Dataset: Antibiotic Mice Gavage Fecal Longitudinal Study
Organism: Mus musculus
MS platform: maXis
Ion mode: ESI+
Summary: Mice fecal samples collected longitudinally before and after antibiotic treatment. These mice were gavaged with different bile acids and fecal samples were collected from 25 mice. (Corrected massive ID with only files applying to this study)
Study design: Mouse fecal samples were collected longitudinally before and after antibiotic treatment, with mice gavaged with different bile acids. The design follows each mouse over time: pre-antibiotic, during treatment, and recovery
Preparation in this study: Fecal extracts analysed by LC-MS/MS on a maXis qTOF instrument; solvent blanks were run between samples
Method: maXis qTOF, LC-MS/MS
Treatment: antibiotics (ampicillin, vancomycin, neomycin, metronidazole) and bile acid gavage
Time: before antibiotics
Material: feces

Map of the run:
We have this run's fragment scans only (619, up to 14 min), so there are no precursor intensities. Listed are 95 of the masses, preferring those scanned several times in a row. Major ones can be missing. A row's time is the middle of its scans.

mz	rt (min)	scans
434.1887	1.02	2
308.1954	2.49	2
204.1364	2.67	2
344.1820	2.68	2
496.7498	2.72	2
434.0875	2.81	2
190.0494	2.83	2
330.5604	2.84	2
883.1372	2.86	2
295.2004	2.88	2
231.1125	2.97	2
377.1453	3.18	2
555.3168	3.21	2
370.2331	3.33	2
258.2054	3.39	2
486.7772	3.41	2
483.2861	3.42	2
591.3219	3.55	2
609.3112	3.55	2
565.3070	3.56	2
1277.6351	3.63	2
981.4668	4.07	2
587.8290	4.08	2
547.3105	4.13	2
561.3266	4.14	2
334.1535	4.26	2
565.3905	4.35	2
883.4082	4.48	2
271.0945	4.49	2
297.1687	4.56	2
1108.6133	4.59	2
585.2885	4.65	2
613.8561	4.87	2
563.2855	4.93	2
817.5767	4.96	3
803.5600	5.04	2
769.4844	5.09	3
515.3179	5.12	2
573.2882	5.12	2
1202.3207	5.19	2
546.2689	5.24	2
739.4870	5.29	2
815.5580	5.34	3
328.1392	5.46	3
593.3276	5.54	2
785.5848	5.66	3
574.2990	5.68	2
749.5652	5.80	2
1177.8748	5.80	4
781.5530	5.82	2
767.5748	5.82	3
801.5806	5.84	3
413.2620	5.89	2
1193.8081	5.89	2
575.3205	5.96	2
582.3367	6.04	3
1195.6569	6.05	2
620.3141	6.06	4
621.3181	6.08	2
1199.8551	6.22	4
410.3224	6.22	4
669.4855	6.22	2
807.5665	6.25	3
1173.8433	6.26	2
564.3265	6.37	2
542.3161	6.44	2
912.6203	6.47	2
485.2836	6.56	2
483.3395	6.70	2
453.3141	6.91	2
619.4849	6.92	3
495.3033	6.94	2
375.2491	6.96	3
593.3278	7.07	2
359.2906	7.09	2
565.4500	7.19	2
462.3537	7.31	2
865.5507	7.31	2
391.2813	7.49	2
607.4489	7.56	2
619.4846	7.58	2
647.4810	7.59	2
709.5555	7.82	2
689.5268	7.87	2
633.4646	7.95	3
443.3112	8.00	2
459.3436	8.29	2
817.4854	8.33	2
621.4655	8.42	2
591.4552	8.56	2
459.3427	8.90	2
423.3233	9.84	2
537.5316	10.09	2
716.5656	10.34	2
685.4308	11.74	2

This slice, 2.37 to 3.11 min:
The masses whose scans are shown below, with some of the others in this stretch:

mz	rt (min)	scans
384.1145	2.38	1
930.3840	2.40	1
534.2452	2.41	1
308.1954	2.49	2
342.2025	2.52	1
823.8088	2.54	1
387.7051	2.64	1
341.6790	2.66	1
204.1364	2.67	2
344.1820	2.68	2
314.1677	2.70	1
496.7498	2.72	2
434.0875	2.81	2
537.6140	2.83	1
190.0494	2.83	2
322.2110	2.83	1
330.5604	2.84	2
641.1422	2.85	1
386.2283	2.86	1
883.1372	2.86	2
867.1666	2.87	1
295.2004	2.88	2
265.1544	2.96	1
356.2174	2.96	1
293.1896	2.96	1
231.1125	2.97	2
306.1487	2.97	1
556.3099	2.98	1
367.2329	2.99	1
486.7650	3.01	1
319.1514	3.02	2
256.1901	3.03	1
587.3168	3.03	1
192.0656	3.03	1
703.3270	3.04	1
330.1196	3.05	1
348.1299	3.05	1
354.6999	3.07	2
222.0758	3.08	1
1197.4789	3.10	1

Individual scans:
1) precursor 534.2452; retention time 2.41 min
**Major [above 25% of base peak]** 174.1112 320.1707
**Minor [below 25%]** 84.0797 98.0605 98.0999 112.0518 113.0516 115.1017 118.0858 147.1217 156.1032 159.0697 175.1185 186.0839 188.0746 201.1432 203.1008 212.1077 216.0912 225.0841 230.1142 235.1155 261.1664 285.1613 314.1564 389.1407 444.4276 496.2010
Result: Low-mass fragments fit 118.0858 C5H12NO2+, 98.0605 C5H8NO+, 84.0797 C5H10N+.

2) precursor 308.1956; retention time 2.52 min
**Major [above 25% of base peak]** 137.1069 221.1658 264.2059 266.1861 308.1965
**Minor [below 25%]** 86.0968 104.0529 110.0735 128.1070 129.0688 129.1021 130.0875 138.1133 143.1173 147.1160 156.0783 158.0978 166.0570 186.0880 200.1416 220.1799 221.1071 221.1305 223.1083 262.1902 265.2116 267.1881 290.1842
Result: Ion C16H26N3O3+, likely [M+H]+ of C16H25N3O3; structure open. A better scan would help confirm this. (p = 0.84).
Assigned peaks: 308.1965: precursor | 290.1842: C16H24N3O2+ (H2O lost) | 266.1861: C14H24N3O2+ (C2H2O lost) | 264.2059: C15H26N3O+ (CO2 lost) | 262.1902: C15H24N3O+ (CH2O2 lost) | 223.1083: C11H15N2O3+ (C5H11N lost) | 221.1658: C13H21N2O+ (C3H5NO2 lost) | 220.1799: C13H22N3+ (C3H4O3 lost) | 186.0880: C7H12N3O3+ | 147.1160: C11H15+ | 143.1173: C7H15N2O+ | 137.1069: C8H13N2+ | 129.1021: C6H13N2O+ | 129.0688: C10H9+ | 128.1070: C7H14NO+ | 86.0968: C5H12N+

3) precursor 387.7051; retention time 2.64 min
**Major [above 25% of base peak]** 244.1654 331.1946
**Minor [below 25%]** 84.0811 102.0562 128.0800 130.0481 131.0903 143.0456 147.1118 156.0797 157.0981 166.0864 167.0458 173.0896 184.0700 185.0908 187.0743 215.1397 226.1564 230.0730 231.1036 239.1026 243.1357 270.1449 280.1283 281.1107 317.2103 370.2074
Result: Low-mass fragments fit 147.1118 C6H15N2O2+, 84.0811 C5H10N+. Possible markers: 84.0811 (lysine or pipecolate immonium).

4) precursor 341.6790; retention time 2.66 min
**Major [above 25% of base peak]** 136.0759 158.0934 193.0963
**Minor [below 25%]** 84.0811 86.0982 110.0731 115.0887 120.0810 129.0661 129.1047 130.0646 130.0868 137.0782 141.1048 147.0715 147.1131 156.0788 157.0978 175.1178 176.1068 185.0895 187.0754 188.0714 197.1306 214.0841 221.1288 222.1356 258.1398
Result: Low-mass fragments fit 136.0759 C8H10NO+, 130.0868 C6H12NO2+, 130.0646 C9H8N+, 120.0810 C8H10N+, 84.0811 C5H10N+. Possible markers: 136.0759 (tyrosine immonium), 84.0811 (lysine or pipecolate immonium).

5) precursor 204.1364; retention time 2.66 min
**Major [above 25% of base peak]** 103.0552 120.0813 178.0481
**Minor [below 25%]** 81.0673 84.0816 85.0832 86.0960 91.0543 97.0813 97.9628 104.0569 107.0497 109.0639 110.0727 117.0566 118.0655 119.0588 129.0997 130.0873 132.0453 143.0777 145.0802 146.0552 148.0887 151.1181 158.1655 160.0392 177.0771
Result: Low-mass fragments fit 91.0543 C7H7+, 86.0960 C5H12N+, 84.0816 C5H10N+. Possible markers: 84.0816 (lysine or pipecolate immonium).

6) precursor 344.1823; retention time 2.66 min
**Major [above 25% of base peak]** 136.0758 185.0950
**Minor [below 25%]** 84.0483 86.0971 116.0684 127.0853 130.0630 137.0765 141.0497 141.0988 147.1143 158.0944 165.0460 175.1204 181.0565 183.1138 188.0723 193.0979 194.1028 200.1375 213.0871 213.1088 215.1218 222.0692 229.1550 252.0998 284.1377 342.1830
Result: Best ion formula, uncertain: C18H27NNaO4+. (p = 0.54).
Chance of each structure for C18H27NO4 [M+Na]+: N-(7-methyl)octanoyl tyrosine, CC(C)CCCCCC(=O)NC(Cc1ccc(O)cc1)C(=O)O 0.15 | Tyr-C9:0, CCCCCCCCC(=O)NC(Cc1ccc(O)cc1)C(=O)O 0.06 | other 0.79
Assigned peaks: 284.1377: C16H21NaO3+• | 229.1550: C14H22NaO+ | 213.1088: C9H18NaO4+ | 213.0871: C12H14NaO2+ | 185.0950: C13H13O+ | 158.0944: C9H13NNa+ | 136.0758: C8H10NO+ | 130.0630: C7H9NNa+ | 86.0971: C5H12N+

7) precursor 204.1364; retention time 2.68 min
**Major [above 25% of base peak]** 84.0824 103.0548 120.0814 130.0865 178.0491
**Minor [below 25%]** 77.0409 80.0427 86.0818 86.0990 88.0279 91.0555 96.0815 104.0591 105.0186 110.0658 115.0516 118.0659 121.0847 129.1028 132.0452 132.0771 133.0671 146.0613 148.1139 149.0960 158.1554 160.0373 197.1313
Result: Low-mass fragments fit 130.0865 C6H12NO2+, 129.1028 C6H13N2O+, 96.0815 C6H10N+.

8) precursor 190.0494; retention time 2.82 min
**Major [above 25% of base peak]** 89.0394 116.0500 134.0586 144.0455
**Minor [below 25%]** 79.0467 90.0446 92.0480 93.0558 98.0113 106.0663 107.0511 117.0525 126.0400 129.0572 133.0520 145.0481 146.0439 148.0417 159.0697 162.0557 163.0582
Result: Likely Kynurenic acid, O=C(O)c1cc(=O)c2ccccc2[nH]1 (C10H7NO3, [M+H]+). (p = 0.81). Class: Quinolines and derivatives. A better scan would help confirm this.
Chance of each structure for C10H7NO3 [M+H]+: Kynurenic acid, O=C(O)c1cc(=O)c2ccccc2[nH]1 0.81 | other 0.19
Assigned peaks: 162.0557: C9H8NO2+ (CO lost) | 116.0500: C8H6N+ (C2H2O3 lost) | 89.0394: C7H5+

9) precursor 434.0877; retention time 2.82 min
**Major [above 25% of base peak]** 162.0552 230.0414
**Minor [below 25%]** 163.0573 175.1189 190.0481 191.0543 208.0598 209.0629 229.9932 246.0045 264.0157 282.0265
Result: Candidate ion formulas, none certain: C20H20NO8S+, score 0.12.

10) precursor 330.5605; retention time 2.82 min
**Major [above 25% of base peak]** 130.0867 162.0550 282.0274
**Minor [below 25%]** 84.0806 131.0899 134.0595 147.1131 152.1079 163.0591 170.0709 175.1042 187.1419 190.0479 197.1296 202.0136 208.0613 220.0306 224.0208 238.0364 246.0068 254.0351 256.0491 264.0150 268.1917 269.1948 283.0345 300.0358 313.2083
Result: Low-mass fragments fit 130.0867 C6H12NO2+, 84.0806 C5H10N+.

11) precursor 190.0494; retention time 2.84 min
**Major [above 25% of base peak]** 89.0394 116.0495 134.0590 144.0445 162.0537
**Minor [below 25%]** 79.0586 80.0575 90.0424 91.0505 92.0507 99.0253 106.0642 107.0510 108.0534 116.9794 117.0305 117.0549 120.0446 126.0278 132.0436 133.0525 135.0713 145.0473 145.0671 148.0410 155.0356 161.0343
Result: Level 3: related to the [M+H]+ ion of 3-Cyano-7-hydroxycoumarin, N#Cc1cc2ccc(O)cc2oc1=O, with +H2 (+2.0157 Da). Ion C10H8NO3+, neutral C10H7NO3. Likely change: two more hydrogens (a reduced form). Treat the relationship as a lead only.
Assigned peaks: 162.0537: C9H8NO2+ (CO lost) | 144.0445: C9H6NO+ (CH2O2 lost) | 134.0590: C8H8NO+ (C2O2 lost) | 132.0436: C8H6NO+ (C2H2O2 lost) | 116.0495: C8H6N+ (C2H2O3 lost) | 106.0642: C7H8N+ (C3O3 lost) | 89.0394: C7H5+

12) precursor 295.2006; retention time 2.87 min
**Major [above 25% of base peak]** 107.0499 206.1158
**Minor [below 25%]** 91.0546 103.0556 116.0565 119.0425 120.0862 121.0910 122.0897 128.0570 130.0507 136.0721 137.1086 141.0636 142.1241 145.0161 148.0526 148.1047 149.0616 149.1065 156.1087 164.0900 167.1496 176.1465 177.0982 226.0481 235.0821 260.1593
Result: Ion C16H27N2O3+, likely [M+H]+ of C16H26N2O3; structure open. (p = 0.77).
Assigned peaks: 149.1065: C9H13N2+ | 107.0499: C7H7O+ | 91.0546: C7H7+

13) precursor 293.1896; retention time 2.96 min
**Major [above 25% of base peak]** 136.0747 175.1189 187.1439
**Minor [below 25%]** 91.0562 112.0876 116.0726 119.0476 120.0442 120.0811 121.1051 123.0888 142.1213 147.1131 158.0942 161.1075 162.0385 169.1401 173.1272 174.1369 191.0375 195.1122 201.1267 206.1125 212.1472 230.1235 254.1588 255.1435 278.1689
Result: Unassigned.

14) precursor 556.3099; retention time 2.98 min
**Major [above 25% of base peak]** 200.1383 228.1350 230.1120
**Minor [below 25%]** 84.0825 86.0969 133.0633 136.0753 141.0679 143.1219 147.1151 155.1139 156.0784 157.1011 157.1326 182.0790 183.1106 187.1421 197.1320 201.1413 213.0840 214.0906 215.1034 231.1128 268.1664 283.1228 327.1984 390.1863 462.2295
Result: Ion C24H42N7O8+, likely [M+H]+ of C24H41N7O8; structure open. (p = 0.95).
Chance of each structure for C24H41N7O8 [M+H]+: CCC(C)C(NC(=O)C(N)CC(N)=O)C(=O)NC(C(=O)N1CCCC1C(=O)NC(CC(N)=O)C(=O)O)C(C)C (in silico) 0.14 | CC(C)CC(NC(=O)C(N)CC(N)=O)C(=O)NC(C(=O)N1CCCC1C(=O)NC(CC(N)=O)C(=O)O)C(C)C (in silico) 0.05 | CC(NC(=O)CN)C(=O)NC(C(=O)NC(C(=O)N1CCCC1C(=O)NC(CC(N)=O)C(=O)O)C(C)C)C(C)C 0.04 | other 0.77
Assigned peaks: 462.2295: C17H32N7O8+ (C7H10 lost) | 390.1863: C16H28N3O8+ | 327.1984: C10H27N6O6+ | 200.1383: C9H18N3O2+ | 197.1320: C15H17+ | 86.0969: C5H12N+

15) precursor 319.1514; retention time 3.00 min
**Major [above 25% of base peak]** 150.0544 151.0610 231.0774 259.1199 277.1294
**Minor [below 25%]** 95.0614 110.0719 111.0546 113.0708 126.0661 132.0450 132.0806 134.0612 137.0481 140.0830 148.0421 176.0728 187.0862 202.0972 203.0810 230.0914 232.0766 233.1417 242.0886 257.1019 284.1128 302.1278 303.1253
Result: Ion C14H19N6O3+, likely [M+H]+ of C14H18N6O3; structure open. (p = 0.77).
Assigned peaks: 284.1128: C14H14N5O2+ (H2O + NH3 lost) | 277.1294: C13H17N4O3+ (CH2N2 lost) | 259.1199: C13H15N4O2+ (CH4N2O lost) | 257.1019: C13H13N4O2+ (CH6N2O lost) | 231.0774: C12H11N2O3+ (C2H8N4 lost) | 230.0914: C12H12N3O2+ (C2H7N3O lost) | 203.0810: C11H11N2O2+ | 202.0972: C11H12N3O+ | 187.0862: C11H11N2O+ | 151.0610: C6H7N4O+ | 150.0544: C8H8NO2+ | 132.0806: C9H10N+ | 132.0450: C8H6NO+ | 126.0661: C5H8N3O+ | 113.0708: C5H9N2O+ | 111.0546: C5H7N2O+ | 110.0719: C5H8N3+

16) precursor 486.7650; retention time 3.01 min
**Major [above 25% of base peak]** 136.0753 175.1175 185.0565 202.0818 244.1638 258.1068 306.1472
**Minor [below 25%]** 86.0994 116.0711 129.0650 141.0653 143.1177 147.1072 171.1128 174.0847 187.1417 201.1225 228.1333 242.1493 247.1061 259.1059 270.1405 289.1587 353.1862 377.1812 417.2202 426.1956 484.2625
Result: Low-mass fragments fit 141.0653 C6H9N2O2+, 129.0650 C5H9N2O2+, 116.0711 C5H10NO2+.

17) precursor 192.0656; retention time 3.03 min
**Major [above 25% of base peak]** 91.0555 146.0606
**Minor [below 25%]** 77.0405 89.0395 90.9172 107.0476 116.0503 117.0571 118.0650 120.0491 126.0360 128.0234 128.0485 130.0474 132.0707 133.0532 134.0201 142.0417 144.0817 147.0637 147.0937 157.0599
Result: Likely (2-oxo-2,3-dihydro-1H-indol-3-yl)acetic acid, O=C(O)CC1C(O)=Nc2ccccc21 (C10H9NO3, [M+H]+). (p = 0.82). Class: Indoles and derivatives. A better scan would help confirm this.
Chance of each structure for C10H9NO3 [M+H]+: (2-oxo-2,3-dihydro-1H-indol-3-yl)acetic acid, O=C(O)CC1C(O)=Nc2ccccc21 0.82 | other 0.18
Assigned peaks: 146.0606: C9H8NO+ (CH2O2 lost) | 128.0485: C9H6N+ (CH2O2 + H2O lost) | 118.0650: C8H8N+ (C2H2O3 lost) | 116.0503: C8H6N+ (C2H4O3 lost)

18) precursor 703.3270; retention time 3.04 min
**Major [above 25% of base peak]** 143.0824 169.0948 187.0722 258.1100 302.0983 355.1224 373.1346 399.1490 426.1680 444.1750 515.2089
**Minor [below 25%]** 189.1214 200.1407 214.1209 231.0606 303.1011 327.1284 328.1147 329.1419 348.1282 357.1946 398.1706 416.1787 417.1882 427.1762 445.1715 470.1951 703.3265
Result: Ion C28H47N8O13+, likely [M+H]+ of C28H46N8O13; structure open. (p = 0.84).
Assigned peaks: 703.3265: precursor | 470.1951: C17H32N3O12+ | 445.1715: C20H29O11+ | 426.1680: C10H28N5O13+ | 357.1946: C24H25N2O+ | 258.1100: C11H12N7O+ | 231.0606: C8H11N2O6+

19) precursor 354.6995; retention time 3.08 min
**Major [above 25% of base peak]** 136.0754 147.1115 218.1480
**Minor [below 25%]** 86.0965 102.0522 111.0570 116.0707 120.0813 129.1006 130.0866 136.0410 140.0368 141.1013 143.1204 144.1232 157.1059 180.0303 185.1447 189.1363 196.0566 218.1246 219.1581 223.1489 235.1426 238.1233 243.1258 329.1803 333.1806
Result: Low-mass fragments fit 130.0866 C6H12NO2+, 120.0813 C8H10N+, 116.0707 C5H10NO2+, 86.0965 C5H12N+. Possible markers: 120.0813 (phenylalanine immonium), 86.0965 (leucine or isoleucine immonium).

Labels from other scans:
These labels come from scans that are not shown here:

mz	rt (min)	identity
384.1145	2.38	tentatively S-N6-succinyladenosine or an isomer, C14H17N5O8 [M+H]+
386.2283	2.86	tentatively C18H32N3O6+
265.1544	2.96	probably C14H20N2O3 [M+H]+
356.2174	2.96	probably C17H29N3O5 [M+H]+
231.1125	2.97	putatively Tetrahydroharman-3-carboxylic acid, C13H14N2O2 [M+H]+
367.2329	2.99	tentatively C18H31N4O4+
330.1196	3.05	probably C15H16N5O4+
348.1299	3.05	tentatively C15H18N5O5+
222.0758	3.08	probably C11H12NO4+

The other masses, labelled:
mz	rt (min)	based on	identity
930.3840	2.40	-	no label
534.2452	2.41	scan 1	no label
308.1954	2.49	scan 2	probably C16H25N3O3 [M+H]+
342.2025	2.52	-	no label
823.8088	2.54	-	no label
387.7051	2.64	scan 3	no label
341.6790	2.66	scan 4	no label
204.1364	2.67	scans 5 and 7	no label
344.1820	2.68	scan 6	tentatively C18H27NNaO4+
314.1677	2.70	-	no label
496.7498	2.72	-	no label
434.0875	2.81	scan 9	no label
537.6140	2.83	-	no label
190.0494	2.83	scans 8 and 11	likely Kynurenic acid, C10H7NO3 [M+H]+
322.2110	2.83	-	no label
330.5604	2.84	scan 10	no label
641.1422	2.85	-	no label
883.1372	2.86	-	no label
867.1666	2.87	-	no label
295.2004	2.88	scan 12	probably C16H26N2O3 [M+H]+
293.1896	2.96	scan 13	no label
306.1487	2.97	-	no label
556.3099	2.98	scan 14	probably C24H41N7O8 [M+H]+
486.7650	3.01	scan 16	no label
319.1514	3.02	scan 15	probably C14H18N6O3 [M+H]+
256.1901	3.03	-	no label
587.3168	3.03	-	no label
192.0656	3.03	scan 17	likely (2-oxo-2,3-dihydro-1H-indol-3-yl)acetic acid, C10H9NO3 [M+H]+
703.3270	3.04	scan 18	probably C28H46N8O13 [M+H]+
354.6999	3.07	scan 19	no label
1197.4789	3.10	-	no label